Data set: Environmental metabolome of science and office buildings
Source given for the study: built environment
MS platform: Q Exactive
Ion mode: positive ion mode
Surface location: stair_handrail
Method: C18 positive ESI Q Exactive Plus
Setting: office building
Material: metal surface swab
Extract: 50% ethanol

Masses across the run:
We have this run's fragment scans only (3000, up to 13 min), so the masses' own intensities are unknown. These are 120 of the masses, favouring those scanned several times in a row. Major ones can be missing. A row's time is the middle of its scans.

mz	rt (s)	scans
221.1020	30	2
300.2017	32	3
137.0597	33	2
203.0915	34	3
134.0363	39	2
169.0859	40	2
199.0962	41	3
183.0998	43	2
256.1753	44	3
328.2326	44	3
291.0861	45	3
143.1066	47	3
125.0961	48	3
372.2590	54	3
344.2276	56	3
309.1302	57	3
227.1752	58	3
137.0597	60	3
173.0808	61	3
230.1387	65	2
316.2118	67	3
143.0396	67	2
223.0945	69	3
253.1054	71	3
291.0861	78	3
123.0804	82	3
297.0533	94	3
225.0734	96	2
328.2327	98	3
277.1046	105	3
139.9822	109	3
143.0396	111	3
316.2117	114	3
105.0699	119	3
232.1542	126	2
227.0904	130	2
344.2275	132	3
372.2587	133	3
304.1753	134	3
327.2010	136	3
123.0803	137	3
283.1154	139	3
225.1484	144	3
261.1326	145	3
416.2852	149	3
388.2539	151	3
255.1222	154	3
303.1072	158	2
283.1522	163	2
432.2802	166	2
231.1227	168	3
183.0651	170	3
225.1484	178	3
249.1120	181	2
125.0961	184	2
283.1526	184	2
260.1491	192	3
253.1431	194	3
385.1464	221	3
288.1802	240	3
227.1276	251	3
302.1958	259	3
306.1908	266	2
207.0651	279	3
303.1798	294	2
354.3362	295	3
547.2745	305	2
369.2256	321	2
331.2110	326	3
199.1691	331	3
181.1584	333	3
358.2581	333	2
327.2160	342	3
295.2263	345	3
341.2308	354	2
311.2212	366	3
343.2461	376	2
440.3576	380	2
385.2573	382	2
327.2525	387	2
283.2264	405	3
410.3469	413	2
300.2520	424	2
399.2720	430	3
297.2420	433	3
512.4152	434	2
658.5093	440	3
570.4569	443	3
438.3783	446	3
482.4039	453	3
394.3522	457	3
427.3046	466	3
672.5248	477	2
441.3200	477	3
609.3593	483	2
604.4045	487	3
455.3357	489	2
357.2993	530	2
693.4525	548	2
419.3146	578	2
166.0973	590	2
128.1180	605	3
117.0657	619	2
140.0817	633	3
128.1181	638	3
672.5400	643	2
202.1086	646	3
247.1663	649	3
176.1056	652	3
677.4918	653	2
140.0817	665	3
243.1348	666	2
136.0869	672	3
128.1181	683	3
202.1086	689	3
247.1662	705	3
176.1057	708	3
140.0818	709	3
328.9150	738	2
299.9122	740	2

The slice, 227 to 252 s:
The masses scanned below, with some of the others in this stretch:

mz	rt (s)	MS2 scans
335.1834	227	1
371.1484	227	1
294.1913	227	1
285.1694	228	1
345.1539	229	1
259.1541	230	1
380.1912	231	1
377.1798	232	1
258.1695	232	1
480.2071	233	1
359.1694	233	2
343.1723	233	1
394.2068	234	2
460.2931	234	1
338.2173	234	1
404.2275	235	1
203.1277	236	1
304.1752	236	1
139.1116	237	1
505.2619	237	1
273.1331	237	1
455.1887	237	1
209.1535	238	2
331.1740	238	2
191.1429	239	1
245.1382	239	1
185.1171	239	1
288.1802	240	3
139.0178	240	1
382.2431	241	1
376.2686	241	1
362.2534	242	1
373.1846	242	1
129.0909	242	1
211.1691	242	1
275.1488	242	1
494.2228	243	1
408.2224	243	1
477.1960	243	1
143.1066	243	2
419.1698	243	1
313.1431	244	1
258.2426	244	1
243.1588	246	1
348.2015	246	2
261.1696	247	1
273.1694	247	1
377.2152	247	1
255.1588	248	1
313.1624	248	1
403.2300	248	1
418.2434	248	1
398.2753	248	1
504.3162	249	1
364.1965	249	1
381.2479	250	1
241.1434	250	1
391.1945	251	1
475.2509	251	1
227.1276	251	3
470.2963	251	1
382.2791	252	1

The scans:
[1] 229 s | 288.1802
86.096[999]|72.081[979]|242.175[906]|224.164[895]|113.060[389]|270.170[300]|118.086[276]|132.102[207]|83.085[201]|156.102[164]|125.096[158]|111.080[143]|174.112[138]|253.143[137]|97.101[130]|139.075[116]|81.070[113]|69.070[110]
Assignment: Likely formula C14H25NO5 ([M+H]+, ion C14H26NO5+). Likely class: Carboxylic acids and derivatives.
Peaks:
  69.070: C5H9+
  72.081: C4H10N+
  81.070: C6H9+
  83.085: C6H11+
  86.096: C5H12N+
  97.101: C7H13+ loss of C7H13NO5
  111.080: C7H11O+ loss of C7H15NO4
  113.060: C6H9O2+ loss of C8H17NO3
  118.086: C5H12NO2+ loss of C9H14O3
  125.096: C8H13O+ loss of C6H13NO4
  132.102: C6H14NO2+ loss of C8H12O3
  139.075: C8H11O2+ loss of C6H15NO3
  156.102: C8H14NO2+ loss of C6H12O3
  174.112: C8H16NO3+ loss of C6H10O2
  224.164: C13H22NO2+ loss of CH2O2 + H2O
  242.175: C13H24NO3+ loss of CH2O2
  253.143: C14H21O4+ loss of H2O + NH3
  270.170: C14H24NO4+ loss of H2O
Possible structures for C14H25NO5 [M+H]+ (probability):
  CC(C)C(NC(=O)CCCCCCCC(=O)O)C(=O)O (in silico) 18%
  other 82%

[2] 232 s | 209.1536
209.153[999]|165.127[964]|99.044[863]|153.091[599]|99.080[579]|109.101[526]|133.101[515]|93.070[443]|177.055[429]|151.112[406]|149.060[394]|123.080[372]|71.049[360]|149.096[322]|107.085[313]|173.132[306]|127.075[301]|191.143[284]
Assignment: Ion formula C13H21O2+; adduct and structure open.
Peaks:
  71.049: C4H7O+ loss of C9H14O
  93.070: C7H9+ loss of C6H12O2
  99.044: C5H7O2+ loss of C8H14
  99.080: C6H11O+ loss of C7H10O
  107.085: C8H11+ loss of C5H10O2
  109.101: C8H13+ loss of C5H8O2
  123.080: C8H11O+ loss of C5H10O
  127.075: C7H11O2+ loss of C6H10
  133.101: C10H13+ loss of C3H8O2
  149.096: C10H13O+ loss of C3H8O
  151.112: C10H15O+ loss of C3H6O
  153.091: C9H13O2+ loss of C4H8
  165.127: C11H17O+ loss of C2H4O
  173.132: C13H17+ loss of 2 H2O
  191.143: C13H19O+ loss of H2O
  209.153: C13H21O2+ precursor

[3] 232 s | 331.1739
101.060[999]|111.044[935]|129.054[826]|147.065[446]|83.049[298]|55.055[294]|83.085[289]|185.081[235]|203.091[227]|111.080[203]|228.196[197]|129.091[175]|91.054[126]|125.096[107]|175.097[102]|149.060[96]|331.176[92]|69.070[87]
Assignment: Candidate ion formulas, none certain: C16H27O7+, score 0.86. If C16H27O7+: assigned ions: 203.091 C9H15O5+, 185.081 C9H13O4+, 175.097 C8H15O4+, 149.060 C9H9O2+, 147.065 C6H11O4+, 129.091 C7H13O2+, 129.054 C6H9O3+, 125.096 C8H13O+, 111.080 C7H11O+, 111.044 C6H7O2+, 101.060 C5H9O2+, 91.054 C7H7+, 83.085 C6H11+, 83.049 C5H7O+, 69.070 C5H9+, 55.055 C4H7+. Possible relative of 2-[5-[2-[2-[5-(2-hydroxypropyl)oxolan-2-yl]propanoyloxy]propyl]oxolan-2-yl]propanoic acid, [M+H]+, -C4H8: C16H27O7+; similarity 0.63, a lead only.

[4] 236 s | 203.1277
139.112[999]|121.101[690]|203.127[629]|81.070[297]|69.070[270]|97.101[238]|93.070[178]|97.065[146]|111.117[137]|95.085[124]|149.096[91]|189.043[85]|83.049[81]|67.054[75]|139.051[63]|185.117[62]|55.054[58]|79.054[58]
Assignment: [M+H]+, C10H18O4, OC(=O)CCCCCCCCC(=O)O, Sebacic acid [level 2]. Class: Lipids and lipid-like molecules > Fatty Acyls.
Peaks:
  55.054: C4H7+ loss of C6H12O4
  67.054: C5H7+ loss of C5H12O4
  69.070: C5H9+ loss of C5H10O4
  79.054: C6H7+
  81.070: C6H9+ loss of C4H10O4
  83.049: C5H7O+ loss of C5H12O3
  93.070: C7H9+
  95.085: C7H11+ loss of C3H8O4
  97.065: C6H9O+ loss of C4H10O3
  97.101: C7H13+ loss of C3H6O4
  111.117: C8H15+ loss of C2H4O4
  121.101: C9H13+
  139.112: C9H15O+ loss of CH2O2 + H2O
  149.096: C10H13O+ loss of 3 H2O
  203.127: C10H19O4+ precursor

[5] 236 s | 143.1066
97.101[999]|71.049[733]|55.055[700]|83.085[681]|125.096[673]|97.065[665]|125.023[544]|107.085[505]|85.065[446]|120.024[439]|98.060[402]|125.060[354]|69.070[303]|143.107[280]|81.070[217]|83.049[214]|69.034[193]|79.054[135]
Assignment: Likely formula C8H14O2 ([M+H]+, ion C8H15O2+).
Peaks:
  55.055: C4H7+ loss of C4H8O2
  69.034: C4H5O+ loss of C4H10O
  69.070: C5H9+ loss of C3H6O2
  71.049: C4H7O+ loss of C4H8O
  79.054: C6H7+
  81.070: C6H9+ loss of C2H6O2
  83.049: C5H7O+ loss of C3H8O
  83.085: C6H11+ loss of C2H4O2
  85.065: C5H9O+ loss of C3H6O
  97.065: C6H9O+ loss of C2H6O
  97.101: C7H13+ loss of CH2O2
  107.085: C8H11+ loss of 2 H2O
  125.096: C8H13O+ loss of H2O
  143.107: C8H15O2+ precursor

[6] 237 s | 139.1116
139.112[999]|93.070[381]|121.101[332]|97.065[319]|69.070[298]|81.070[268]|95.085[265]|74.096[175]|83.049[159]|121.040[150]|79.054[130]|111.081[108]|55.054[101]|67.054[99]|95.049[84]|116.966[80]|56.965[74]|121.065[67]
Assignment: Ion formula C9H15O+; adduct and structure open. May be an in-source fragment.
Peaks:
  55.054: C4H7+ loss of C5H8O
  67.054: C5H7+ loss of C4H8O
  69.070: C5H9+ loss of C4H6O
  79.054: C6H7+ loss of C3H8O
  81.070: C6H9+ loss of C3H6O
  83.049: C5H7O+ loss of C4H8
  93.070: C7H9+ loss of C2H6O
  95.049: C6H7O+ loss of C3H8
  95.085: C7H11+ loss of C2H4O
  97.065: C6H9O+ loss of C3H6
  111.081: C7H11O+ loss of C2H4
  121.101: C9H13+ loss of H2O
  139.112: C9H15O+ precursor

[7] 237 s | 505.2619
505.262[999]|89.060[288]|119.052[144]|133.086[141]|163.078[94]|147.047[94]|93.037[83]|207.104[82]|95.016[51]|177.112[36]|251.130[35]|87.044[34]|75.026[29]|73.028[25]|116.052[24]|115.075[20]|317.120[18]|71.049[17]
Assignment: Tentative composition C22H42NaO11+. This ion alone may not settle the call.

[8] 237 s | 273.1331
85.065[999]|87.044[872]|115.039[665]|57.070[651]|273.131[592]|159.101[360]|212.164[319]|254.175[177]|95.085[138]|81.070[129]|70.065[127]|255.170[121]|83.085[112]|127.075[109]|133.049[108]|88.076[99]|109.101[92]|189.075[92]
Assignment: Mass differences fit C6H10O4 to 127.075. Fragments with one fitting formula: 159.101 C8H15O3+, 133.049 C5H9O4+, 127.075 C7H11O2+, 115.039 C5H7O3+, 109.101 C8H13+, 95.085 C7H11+, 88.076 C4H10NO+, 87.044 C4H7O2+, 85.065 C5H9O+, 83.085 C6H11+, 81.070 C6H9+, 70.065 C4H8N+, 57.070 C4H9+.

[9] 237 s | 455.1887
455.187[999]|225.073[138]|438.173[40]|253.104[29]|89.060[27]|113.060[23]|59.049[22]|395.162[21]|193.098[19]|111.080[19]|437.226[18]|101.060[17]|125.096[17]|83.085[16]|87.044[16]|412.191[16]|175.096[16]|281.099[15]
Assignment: Tentative composition C20H32NaO10+. This ion alone may not settle the call.
Peaks:
  59.049: C3H7O+
  83.085: C6H11+
  87.044: C4H7O2+
  89.060: C4H9O2+
  101.060: C5H9O2+
  111.080: C7H11O+
  113.060: C6H9O2+
  125.096: C8H13O+
  175.096: C8H15O4+
  225.073: C9H14NaO5+
  253.104: C11H18NaO5+
  281.099: C12H18NaO6+ loss of C8H14O4
  455.187: C20H32NaO10+ precursor

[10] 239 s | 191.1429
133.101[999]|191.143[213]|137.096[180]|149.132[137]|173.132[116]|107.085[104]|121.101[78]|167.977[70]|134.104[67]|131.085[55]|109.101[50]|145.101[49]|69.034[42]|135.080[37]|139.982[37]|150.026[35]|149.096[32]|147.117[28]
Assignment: Ion formula C13H19O+; adduct and structure open.
Peaks:
  69.034: C4H5O+ loss of C9H14
  107.085: C8H11+ loss of C5H8O
  109.101: C8H13+ loss of C5H6O
  121.101: C9H13+ loss of C4H6O
  131.085: C10H11+ loss of C3H8O
  133.101: C10H13+ loss of C3H6O
  137.096: C9H13O+ loss of C4H6
  145.101: C11H13+ loss of C2H6O
  149.132: C11H17+ loss of C2H2O
  173.132: C13H17+ loss of H2O
  191.143: C13H19O+ precursor

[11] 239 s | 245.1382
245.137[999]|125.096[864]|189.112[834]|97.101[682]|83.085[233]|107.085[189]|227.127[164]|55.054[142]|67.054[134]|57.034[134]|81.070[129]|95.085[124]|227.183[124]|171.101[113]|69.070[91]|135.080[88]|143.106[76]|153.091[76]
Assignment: Ion formula C12H21O5+; adduct and structure open. May be an in-source fragment.
Peaks:
  55.054: C4H7+ loss of C8H14O5
  57.034: C3H5O+ loss of C9H16O4
  67.054: C5H7+ loss of C7H14O5
  69.070: C5H9+ loss of C7H12O5
  81.070: C6H9+ loss of C6H12O5
  83.085: C6H11+ loss of C6H10O5
  95.085: C7H11+ loss of C5H10O5
  97.101: C7H13+ loss of C5H8O5
  107.085: C8H11+ loss of C4H10O5
  125.096: C8H13O+ loss of C4H8O4
  135.080: C9H11O+
  143.106: C8H15O2+ loss of C4H6O3
  153.091: C9H13O2+ loss of C3H8O3
  171.101: C9H15O3+ loss of C3H6O2
  189.112: C9H17O4+ loss of C3H4O
  245.137: C12H21O5+ precursor

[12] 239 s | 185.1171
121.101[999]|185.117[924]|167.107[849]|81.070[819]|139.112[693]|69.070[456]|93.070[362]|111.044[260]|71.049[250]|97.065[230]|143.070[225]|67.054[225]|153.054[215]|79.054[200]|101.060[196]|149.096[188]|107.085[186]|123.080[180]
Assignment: Comes out with scan 4, and together they fit one molecule, C10H18O4, as [M+H]+ there and [M+H-H2O]+ here. So this ion is probably C10H17O3+.
Peaks:
  67.054: C5H7+ loss of C5H10O3
  69.070: C5H9+ loss of C5H8O3
  71.049: C4H7O+ loss of C6H10O2
  79.054: C6H7+ loss of C4H10O3
  81.070: C6H9+ loss of C4H8O3
  93.070: C7H9+ loss of C3H8O3
  97.065: C6H9O+ loss of C4H8O2
  101.060: C5H9O2+ loss of C5H8O
  107.085: C8H11+ loss of C2H6O3
  111.044: C6H7O2+ loss of C4H10O
  121.101: C9H13+ loss of CH2O2 + H2O
  123.080: C8H11O+ loss of C2H6O2
  139.112: C9H15O+ loss of CH2O2
  143.070: C7H11O3+ loss of C3H6
  149.096: C10H13O+ loss of 2 H2O
  167.107: C10H15O2+ loss of H2O
  185.117: C10H17O3+ precursor

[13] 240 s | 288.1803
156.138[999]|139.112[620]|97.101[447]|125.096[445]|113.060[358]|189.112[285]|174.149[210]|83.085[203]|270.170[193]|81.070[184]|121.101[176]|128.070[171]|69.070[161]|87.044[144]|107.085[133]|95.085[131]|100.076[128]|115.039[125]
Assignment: Ion formula C14H26NO5+; adduct and structure open.
Peaks:
  69.070: C5H9+
  81.070: C6H9+
  83.085: C6H11+
  87.044: C4H7O2+
  95.085: C7H11+ loss of C7H15NO5
  97.101: C7H13+ loss of C7H13NO5
  100.076: C5H10NO+ loss of C9H16O4
  107.085: C8H11+ loss of C6H15NO5
  113.060: C6H9O2+ loss of C8H17NO3
  115.039: C5H7O3+ loss of C9H19NO2
  121.101: C9H13+ loss of C5H13NO5
  125.096: C8H13O+ loss of C6H13NO4
  128.070: C6H10NO2+ loss of C8H16O3
  139.112: C9H15O+ loss of C5H11NO4
  156.138: C9H18NO+ loss of C5H8O4
  174.149: C9H20NO2+ loss of C5H6O3
  189.112: C9H17O4+ loss of C5H9NO
  270.170: C14H24NO4+ loss of H2O

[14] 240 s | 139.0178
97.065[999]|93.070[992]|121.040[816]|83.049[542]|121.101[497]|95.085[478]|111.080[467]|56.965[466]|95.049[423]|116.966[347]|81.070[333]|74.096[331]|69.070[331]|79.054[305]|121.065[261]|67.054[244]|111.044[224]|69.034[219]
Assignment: No confident match or formula.

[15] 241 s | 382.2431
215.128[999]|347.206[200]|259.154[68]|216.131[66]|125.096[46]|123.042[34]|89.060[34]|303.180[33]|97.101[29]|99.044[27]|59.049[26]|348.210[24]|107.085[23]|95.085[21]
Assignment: Likely formula C17H32O8 ([M+NH4]+, ion C17H36NO8+). Much of the strong signal is not assigned to this ion.

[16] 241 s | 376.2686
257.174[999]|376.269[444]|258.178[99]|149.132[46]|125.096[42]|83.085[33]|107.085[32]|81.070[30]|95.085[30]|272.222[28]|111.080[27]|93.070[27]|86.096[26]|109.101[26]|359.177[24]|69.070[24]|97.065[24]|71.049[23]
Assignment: Tentative composition C19H38NO6+.
Peaks:
  125.096: C8H13O+
  149.132: C11H17+
  257.174: C14H25O4+ loss of C5H13NO2
  376.269: C19H38NO6+ precursor

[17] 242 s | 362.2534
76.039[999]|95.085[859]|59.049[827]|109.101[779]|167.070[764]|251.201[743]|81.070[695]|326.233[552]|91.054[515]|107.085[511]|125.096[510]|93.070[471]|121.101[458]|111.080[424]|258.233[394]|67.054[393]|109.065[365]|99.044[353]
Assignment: Likely formula C18H35NO6 ([M+H]+, ion C18H36NO6+).
Peaks:
  59.049: C3H7O+
  67.054: C5H7+
  76.039: C2H6NO2+
  81.070: C6H9+
  91.054: C7H7+
  93.070: C7H9+
  95.085: C7H11+
  99.044: C5H7O2+
  107.085: C8H11+
  109.065: C7H9O+
  109.101: C8H13+
  111.080: C7H11O+
  121.101: C9H13+
  125.096: C8H13O+
  167.070: C9H11O3+
  251.201: C16H27O2+
  326.233: C18H32NO4+ loss of 2 H2O
Possible structures for C18H35NO6 [M+H]+ (probability):
  O=C(O)CNC(=O)CCCCCCCC(O)C(O)CCCCCCO (in silico) 13%
  other 87%

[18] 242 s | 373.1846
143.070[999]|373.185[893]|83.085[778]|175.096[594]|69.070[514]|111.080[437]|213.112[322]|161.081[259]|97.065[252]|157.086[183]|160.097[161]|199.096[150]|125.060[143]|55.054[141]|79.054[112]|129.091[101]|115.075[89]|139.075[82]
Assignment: Tentative composition C18H29O8+. A better scan would help confirm this.
Peaks:
  55.054: C4H7+
  69.070: C5H9+
  79.054: C6H7+
  83.085: C6H11+
  97.065: C6H9O+
  111.080: C7H11O+
  115.075: C6H11O2+
  125.060: C7H9O2+
  129.091: C7H13O2+
  139.075: C8H11O2+
  143.070: C7H11O3+
  157.086: C8H13O3+
  161.081: C7H13O4+
  175.096: C8H15O4+ loss of C10H14O4
  199.096: C10H15O4+ loss of C8H14O4
  213.112: C11H17O4+ loss of C7H12O4
  373.185: C18H29O8+ precursor

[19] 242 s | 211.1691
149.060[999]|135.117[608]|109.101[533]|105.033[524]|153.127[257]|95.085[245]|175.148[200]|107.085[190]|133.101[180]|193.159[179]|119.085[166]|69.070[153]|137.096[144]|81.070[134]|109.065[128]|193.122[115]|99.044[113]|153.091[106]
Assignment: Likely formula C13H22O2 ([M+H]+, ion C13H23O2+).
Peaks:
  69.070: C5H9+ loss of C8H14O2
  81.070: C6H9+ loss of C7H14O2
  95.085: C7H11+ loss of C6H12O2
  99.044: C5H7O2+ loss of C8H16
  107.085: C8H11+ loss of C5H12O2
  109.065: C7H9O+ loss of C6H14O
  109.101: C8H13+ loss of C5H10O2
  133.101: C10H13+
  135.117: C10H15+ loss of C3H8O2
  137.096: C9H13O+ loss of C4H10O
  153.091: C9H13O2+ loss of C4H10
  153.127: C10H17O+ loss of C3H6O
  175.148: C13H19+ loss of 2 H2O
  193.159: C13H21O+ loss of H2O

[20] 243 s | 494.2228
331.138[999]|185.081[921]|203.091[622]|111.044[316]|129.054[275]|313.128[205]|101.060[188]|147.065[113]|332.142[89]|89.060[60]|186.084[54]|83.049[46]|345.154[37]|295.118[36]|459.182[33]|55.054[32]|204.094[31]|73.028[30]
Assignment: Tentatively O=C(O)CCCCC(=O)OCC(COC(=O)CCCCC(=O)O)OC(=O)CCCCC(=O)O (C21H32O12, [M+NH4]+).
Peaks:
  83.049: C5H7O+
  89.060: C4H9O2+
  101.060: C5H9O2+
  111.044: C6H7O2+
  129.054: C6H9O3+
  147.065: C6H11O4+
  185.081: C9H13O4+
  203.091: C9H15O5+
  313.128: C15H21O7+ loss of C6H15NO5
  331.138: C15H23O8+ loss of C6H13NO4
Possible structures for C21H32O12 [M+NH4]+ (probability):
  O=C(O)CCCCC(=O)OCC(COC(=O)CCCCC(=O)O)OC(=O)CCCCC(=O)O 70%
  other 30%

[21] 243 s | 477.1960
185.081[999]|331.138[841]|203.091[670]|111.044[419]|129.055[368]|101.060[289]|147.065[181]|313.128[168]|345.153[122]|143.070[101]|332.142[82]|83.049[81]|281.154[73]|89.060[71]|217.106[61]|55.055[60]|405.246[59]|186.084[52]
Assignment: Comes out with scan 20, and the two masses fit one molecule, C21H32O12, as [M+NH4]+ there and [M+H]+ here. Tentatively O=C(O)CCCCC(=O)OCC(COC(=O)CCCCC(=O)O)OC(=O)CCCCC(=O)O (C21H32O12, [M+H]+).
Peaks:
  55.055: C4H7+
  83.049: C5H7O+
  89.060: C4H9O2+
  101.060: C5H9O2+
  111.044: C6H7O2+
  129.055: C6H9O3+
  143.070: C7H11O3+
  147.065: C6H11O4+
  185.081: C9H13O4+
  203.091: C9H15O5+
  217.106: C10H17O5+
  281.154: C19H21O2+
  313.128: C15H21O7+ loss of C6H12O5
  331.138: C15H23O8+ loss of C6H10O4
  345.153: C16H25O8+ loss of C5H8O4
Possible structures for C21H32O12 [M+H]+ (probability):
  O=C(O)CCCCC(=O)OCC(COC(=O)CCCCC(=O)O)OC(=O)CCCCC(=O)O 69%
  other 31%

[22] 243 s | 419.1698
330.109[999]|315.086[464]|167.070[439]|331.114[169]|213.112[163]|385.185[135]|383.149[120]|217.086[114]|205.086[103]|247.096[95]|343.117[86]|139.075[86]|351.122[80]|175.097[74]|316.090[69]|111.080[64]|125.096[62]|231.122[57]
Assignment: Likely syringaresinol, COc1cc(C2OCC3C(c4cc(OC)c(O)c(OC)c4)OCC23)cc(OC)c1O or a close isomer (C22H26O8, [M+H]+).
Peaks:
  111.080: C7H11O+
  125.096: C8H13O+
  139.075: C8H11O2+
  167.070: C9H11O3+
  175.097: C8H15O4+
  205.086: C12H13O3+
  213.112: C11H17O4+
  217.086: C13H13O3+
  231.122: C11H19O5+ loss of C11H8O3
  247.096: C14H15O4+ loss of C8H12O4
  315.086: C17H15O6+ loss of C5H12O2
  330.109: C18H18O6+•
  343.117: C19H19O6+ loss of C3H8O2
  351.122: C21H19O5+
  383.149: C22H23O6+ loss of 2 H2O
Possible structures for C22H26O8 [M+H]+ (probability):
  syringaresinol, COc1cc(C2OCC3C(c4cc(OC)c(O)c(OC)c4)OCC23)cc(OC)c1O 32%
  other 68%

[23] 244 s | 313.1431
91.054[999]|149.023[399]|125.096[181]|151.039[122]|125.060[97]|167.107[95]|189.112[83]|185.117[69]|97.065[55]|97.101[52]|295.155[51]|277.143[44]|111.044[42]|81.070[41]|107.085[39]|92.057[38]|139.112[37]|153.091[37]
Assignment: [M+H]+ of C19H20O4; a weak lead is Benzyl butyl phthalate, CCCCOC(=O)c1ccccc1C(=O)OCc1ccccc1 or something close to it. Likely class: Benzene and substituted derivatives.
Peaks:
  81.070: C6H9+
  91.054: C7H7+
  97.065: C6H9O+
  97.101: C7H13+
  111.044: C6H7O2+
  125.060: C7H9O2+ loss of C12H12O2
  125.096: C8H13O+ loss of C11H8O3
  149.023: C8H5O3+ loss of C11H16O
  151.039: C8H7O3+ loss of C11H14O
  167.107: C10H15O2+ loss of C9H6O2

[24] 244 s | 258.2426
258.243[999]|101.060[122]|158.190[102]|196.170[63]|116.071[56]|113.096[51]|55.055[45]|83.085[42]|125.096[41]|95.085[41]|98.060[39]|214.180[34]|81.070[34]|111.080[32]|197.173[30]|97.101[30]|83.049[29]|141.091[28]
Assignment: Tentative composition C15H32NO2+.
Peaks:
  55.055: C4H7+
  81.070: C6H9+
  83.049: C5H7O+
  83.085: C6H11+ loss of C9H21NO2
  95.085: C7H11+
  97.101: C7H13+ loss of C8H19NO2
  98.060: C5H8NO+
  101.060: C5H9O2+ loss of C10H23N
  111.080: C7H11O+
  113.096: C7H13O+ loss of C8H19NO
  116.071: C5H10NO2+ loss of C10H22
  125.096: C8H13O+
  141.091: C8H13O2+
  158.190: C10H24N+ loss of C5H8O2
  196.170: C12H22NO+
  214.180: C12H24NO2+ loss of C3H8
  258.243: C15H32NO2+ precursor

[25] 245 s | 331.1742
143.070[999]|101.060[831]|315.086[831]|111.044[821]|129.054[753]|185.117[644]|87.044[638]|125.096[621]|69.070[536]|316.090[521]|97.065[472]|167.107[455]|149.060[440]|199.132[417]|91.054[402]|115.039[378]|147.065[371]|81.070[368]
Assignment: Mass differences fit C5H8O4 to 199.132, C6H10O4 to 185.117. Fragments with one fitting formula: 147.065 C6H11O4+, 143.070 C7H11O3+, 129.054 C6H9O3+, 125.096 C8H13O+, 115.039 C5H7O3+, 111.044 C6H7O2+, 101.060 C5H9O2+, 97.065 C6H9O+, 91.054 C7H7+, 87.044 C4H7O2+, 81.070 C6H9+, 69.070 C5H9+. Often a marker: 91.054 (benzyl or tropylium); isomers are possible.

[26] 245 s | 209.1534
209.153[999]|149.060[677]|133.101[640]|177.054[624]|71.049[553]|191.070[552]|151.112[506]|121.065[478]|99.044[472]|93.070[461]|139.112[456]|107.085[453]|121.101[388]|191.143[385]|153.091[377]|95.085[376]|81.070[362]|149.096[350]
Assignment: Likely formula C13H20O2 ([M+H]+, ion C13H21O2+).
Peaks:
  71.049: C4H7O+ loss of C9H14O
  81.070: C6H9+ loss of C7H12O2
  93.070: C7H9+ loss of C6H12O2
  95.085: C7H11+ loss of C6H10O2
  99.044: C5H7O2+ loss of C8H14
  107.085: C8H11+ loss of C5H10O2
  121.065: C8H9O+ loss of C5H12O
  121.101: C9H13+ loss of C4H8O2
  133.101: C10H13+ loss of C3H8O2
  139.112: C9H15O+ loss of C4H6O
  149.096: C10H13O+ loss of C3H8O
  151.112: C10H15O+ loss of C3H6O
  153.091: C9H13O2+ loss of C4H8
  191.143: C13H19O+ loss of H2O
  209.153: C13H21O2+ precursor

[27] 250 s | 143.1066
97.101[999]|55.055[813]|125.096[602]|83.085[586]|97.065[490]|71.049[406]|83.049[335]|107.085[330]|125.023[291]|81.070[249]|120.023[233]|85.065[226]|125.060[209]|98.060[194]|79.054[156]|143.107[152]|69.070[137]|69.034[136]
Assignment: Ion formula C8H15O2+; adduct and structure open.
Peaks:
  55.055: C4H7+ loss of C4H8O2
  69.034: C4H5O+ loss of C4H10O
  69.070: C5H9+ loss of C3H6O2
  71.049: C4H7O+ loss of C4H8O
  79.054: C6H7+
  81.070: C6H9+ loss of C2H6O2
  83.049: C5H7O+ loss of C3H8O
  83.085: C6H11+ loss of C2H4O2
  85.065: C5H9O+ loss of C3H6O
  97.065: C6H9O+ loss of C2H6O
  97.101: C7H13+ loss of CH2O2
  107.085: C8H11+ loss of 2 H2O
  125.096: C8H13O+ loss of H2O
  143.107: C8H15O2+ precursor

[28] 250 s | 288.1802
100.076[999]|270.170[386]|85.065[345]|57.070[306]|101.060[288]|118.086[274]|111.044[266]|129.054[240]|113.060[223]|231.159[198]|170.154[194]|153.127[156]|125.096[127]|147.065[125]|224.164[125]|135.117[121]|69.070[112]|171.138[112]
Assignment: Likely formula C14H25NO5 ([M+H]+, ion C14H26NO5+).
Peaks:
  57.070: C4H9+
  69.070: C5H9+
  85.065: C5H9O+
  100.076: C5H10NO+ loss of C9H16O4
  101.060: C5H9O2+ loss of C9H17NO3
  111.044: C6H7O2+ loss of C8H19NO3
  113.060: C6H9O2+ loss of C8H17NO3
  118.086: C5H12NO2+ loss of C9H14O3
  125.096: C8H13O+ loss of C6H13NO4
  129.054: C6H9O3+ loss of C8H17NO2
  135.117: C10H15+ loss of C4H11NO5
  147.065: C6H11O4+ loss of C8H15NO
  153.127: C10H17O+ loss of C4H9NO4
  170.154: C10H20NO+ loss of C4H6O4
  171.138: C10H19O2+ loss of C4H7NO3
  224.164: C13H22NO2+ loss of CH2O2 + H2O
  231.159: C12H23O4+ loss of C2H3NO
  270.170: C14H24NO4+ loss of H2O
Possible structures for C14H25NO5 [M+H]+ (probability):
  O=C(O)CCCCCCCCCCC(=O)NCC(=O)O (in silico) 13%
  CC(C)C(NC(=O)CCCCCCCC(=O)O)C(=O)O (in silico) 4%
  other 83%

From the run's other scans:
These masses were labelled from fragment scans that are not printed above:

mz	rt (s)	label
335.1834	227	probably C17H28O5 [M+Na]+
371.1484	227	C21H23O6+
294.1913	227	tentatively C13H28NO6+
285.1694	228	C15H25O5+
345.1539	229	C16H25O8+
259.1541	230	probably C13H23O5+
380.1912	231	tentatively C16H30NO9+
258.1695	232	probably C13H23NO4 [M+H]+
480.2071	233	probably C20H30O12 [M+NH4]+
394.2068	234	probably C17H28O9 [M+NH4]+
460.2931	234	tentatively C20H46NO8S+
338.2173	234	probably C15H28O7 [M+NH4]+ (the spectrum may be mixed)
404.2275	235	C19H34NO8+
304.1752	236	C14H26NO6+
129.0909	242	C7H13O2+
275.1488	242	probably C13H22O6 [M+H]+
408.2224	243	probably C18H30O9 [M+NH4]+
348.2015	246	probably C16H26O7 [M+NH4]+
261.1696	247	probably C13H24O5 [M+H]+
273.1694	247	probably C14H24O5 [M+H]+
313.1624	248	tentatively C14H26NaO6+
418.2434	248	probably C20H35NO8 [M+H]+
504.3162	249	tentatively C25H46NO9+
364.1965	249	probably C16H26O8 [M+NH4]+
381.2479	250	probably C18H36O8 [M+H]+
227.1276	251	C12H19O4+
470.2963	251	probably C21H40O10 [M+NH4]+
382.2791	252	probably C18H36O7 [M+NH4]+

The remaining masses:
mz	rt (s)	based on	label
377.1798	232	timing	probably [M+H]+ of the molecule that gives 394.2068 (C17H28O9)
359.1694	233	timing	probably [M+H-H2O]+ of the molecule that gives 394.2068 (C17H28O9)
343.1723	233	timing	probably [M+Na]+ of the molecule that gives 338.2173 (C15H28O7)
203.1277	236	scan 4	putatively Sebacic acid, C10H18O4 [M+H]+
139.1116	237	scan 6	C9H15O+
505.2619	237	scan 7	tentatively C22H42NaO11+
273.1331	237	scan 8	not assigned
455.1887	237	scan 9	tentatively C20H32NaO10+
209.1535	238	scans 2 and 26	probably C13H20O2 [M+H]+
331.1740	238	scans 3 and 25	not assigned
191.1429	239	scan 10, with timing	probably [M+H-H2O]+ of the molecule that gives 209.1535 (C13H20O2)
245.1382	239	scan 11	C12H21O5+
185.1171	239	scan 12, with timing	probably [M+H-H2O]+ of the molecule that gives 203.1277 (putatively Sebacic acid)
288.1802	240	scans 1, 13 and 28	probably C14H25NO5 [M+H]+
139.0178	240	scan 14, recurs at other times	not assigned (perhaps background, or a peak's tail)
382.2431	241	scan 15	probably C17H32O8 [M+NH4]+ (the spectrum may be mixed)
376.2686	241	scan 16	tentatively C19H38NO6+
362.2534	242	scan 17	probably C18H35NO6 [M+H]+
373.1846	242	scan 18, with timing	probably [M+H-H2O]+ of the molecule that gives 408.2224 (C18H30O9)
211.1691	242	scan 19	probably C13H22O2 [M+H]+
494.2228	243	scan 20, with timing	probably [M+NH4]+ of the molecule that gives 477.1960 (C21H32O12), usually a lab contaminant
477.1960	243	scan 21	tentatively O=C(O)CCCCC(=O)OCC(COC(=O)CCCCC(=O)O)OC(=O)CCCCC(=O)O, C21H32O12 [M+H]+, usually a lab contaminant
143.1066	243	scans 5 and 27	probably C8H14O2 [M+H]+
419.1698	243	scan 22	likely syringaresinol or an isomer, C22H26O8 [M+H]+
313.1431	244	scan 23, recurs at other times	tentatively Benzyl butyl phthalate or an isomer, C19H20O4 [M+H]+, usually a lab contaminant (perhaps background, or a peak's tail)
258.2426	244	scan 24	tentatively C15H32NO2+
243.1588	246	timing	probably [M+H-H2O]+ of the molecule that gives 261.1696 (C13H24O5)
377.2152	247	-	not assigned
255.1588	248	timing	probably [M+H-H2O]+ of the molecule that gives 273.1694 (C14H24O5)
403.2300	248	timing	probably [M+Na]+ of the molecule that gives 381.2479 (C18H36O8)
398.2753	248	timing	probably [M+NH4]+ of the molecule that gives 381.2479 (C18H36O8)
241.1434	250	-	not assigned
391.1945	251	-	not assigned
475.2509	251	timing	probably [M+Na]+ of the molecule that gives 470.2963 (C21H40O10)

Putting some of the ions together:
- At 234 s, 3 masses probably come from one molecule, C17H28O9: 394.2068 [M+NH4]+, 377.1798 [M+H]+ and 359.1694 [M+H-H2O]+.
- At 234 s, 2 masses probably come from one molecule, C15H28O7: 338.2173 [M+NH4]+ and 343.1723 [M+Na]+.
- At 236 s, 2 masses probably come from one molecule, putatively Sebacic acid (C10H18O4): 203.1277 [M+H]+ and 185.1171 [M+H-H2O]+.
- At 238 s, 2 masses probably come from one molecule, C13H20O2: 209.1535 [M+H]+ and 191.1429 [M+H-H2O]+.
- At 243 s, 2 masses probably come from one molecule, C18H30O9: 408.2224 [M+NH4]+ and 373.1846 [M+H-H2O]+.
- At 243 s, 2 masses probably come from one molecule, tentatively O=C(O)CCCCC(=O)OCC(COC(=O)CCCCC(=O)O)OC(=O)CCCCC(=O)O (C21H32O12), usually a lab contaminant: 477.1960 [M+H]+ and 494.2228 [M+NH4]+.
- At 247 s, 2 masses probably come from one molecule, C13H24O5: 261.1696 [M+H]+ and 243.1588 [M+H-H2O]+.
- At 247 s, 2 masses probably come from one molecule, C14H24O5: 273.1694 [M+H]+ and 255.1588 [M+H-H2O]+.
- At 250 s, 3 masses probably come from one molecule, C18H36O8: 381.2479 [M+H]+, 403.2300 [M+Na]+ and 398.2753 [M+NH4]+.
- At 251 s, 2 masses probably come from one molecule, C21H40O10: 470.2963 [M+NH4]+ and 475.2509 [M+Na]+.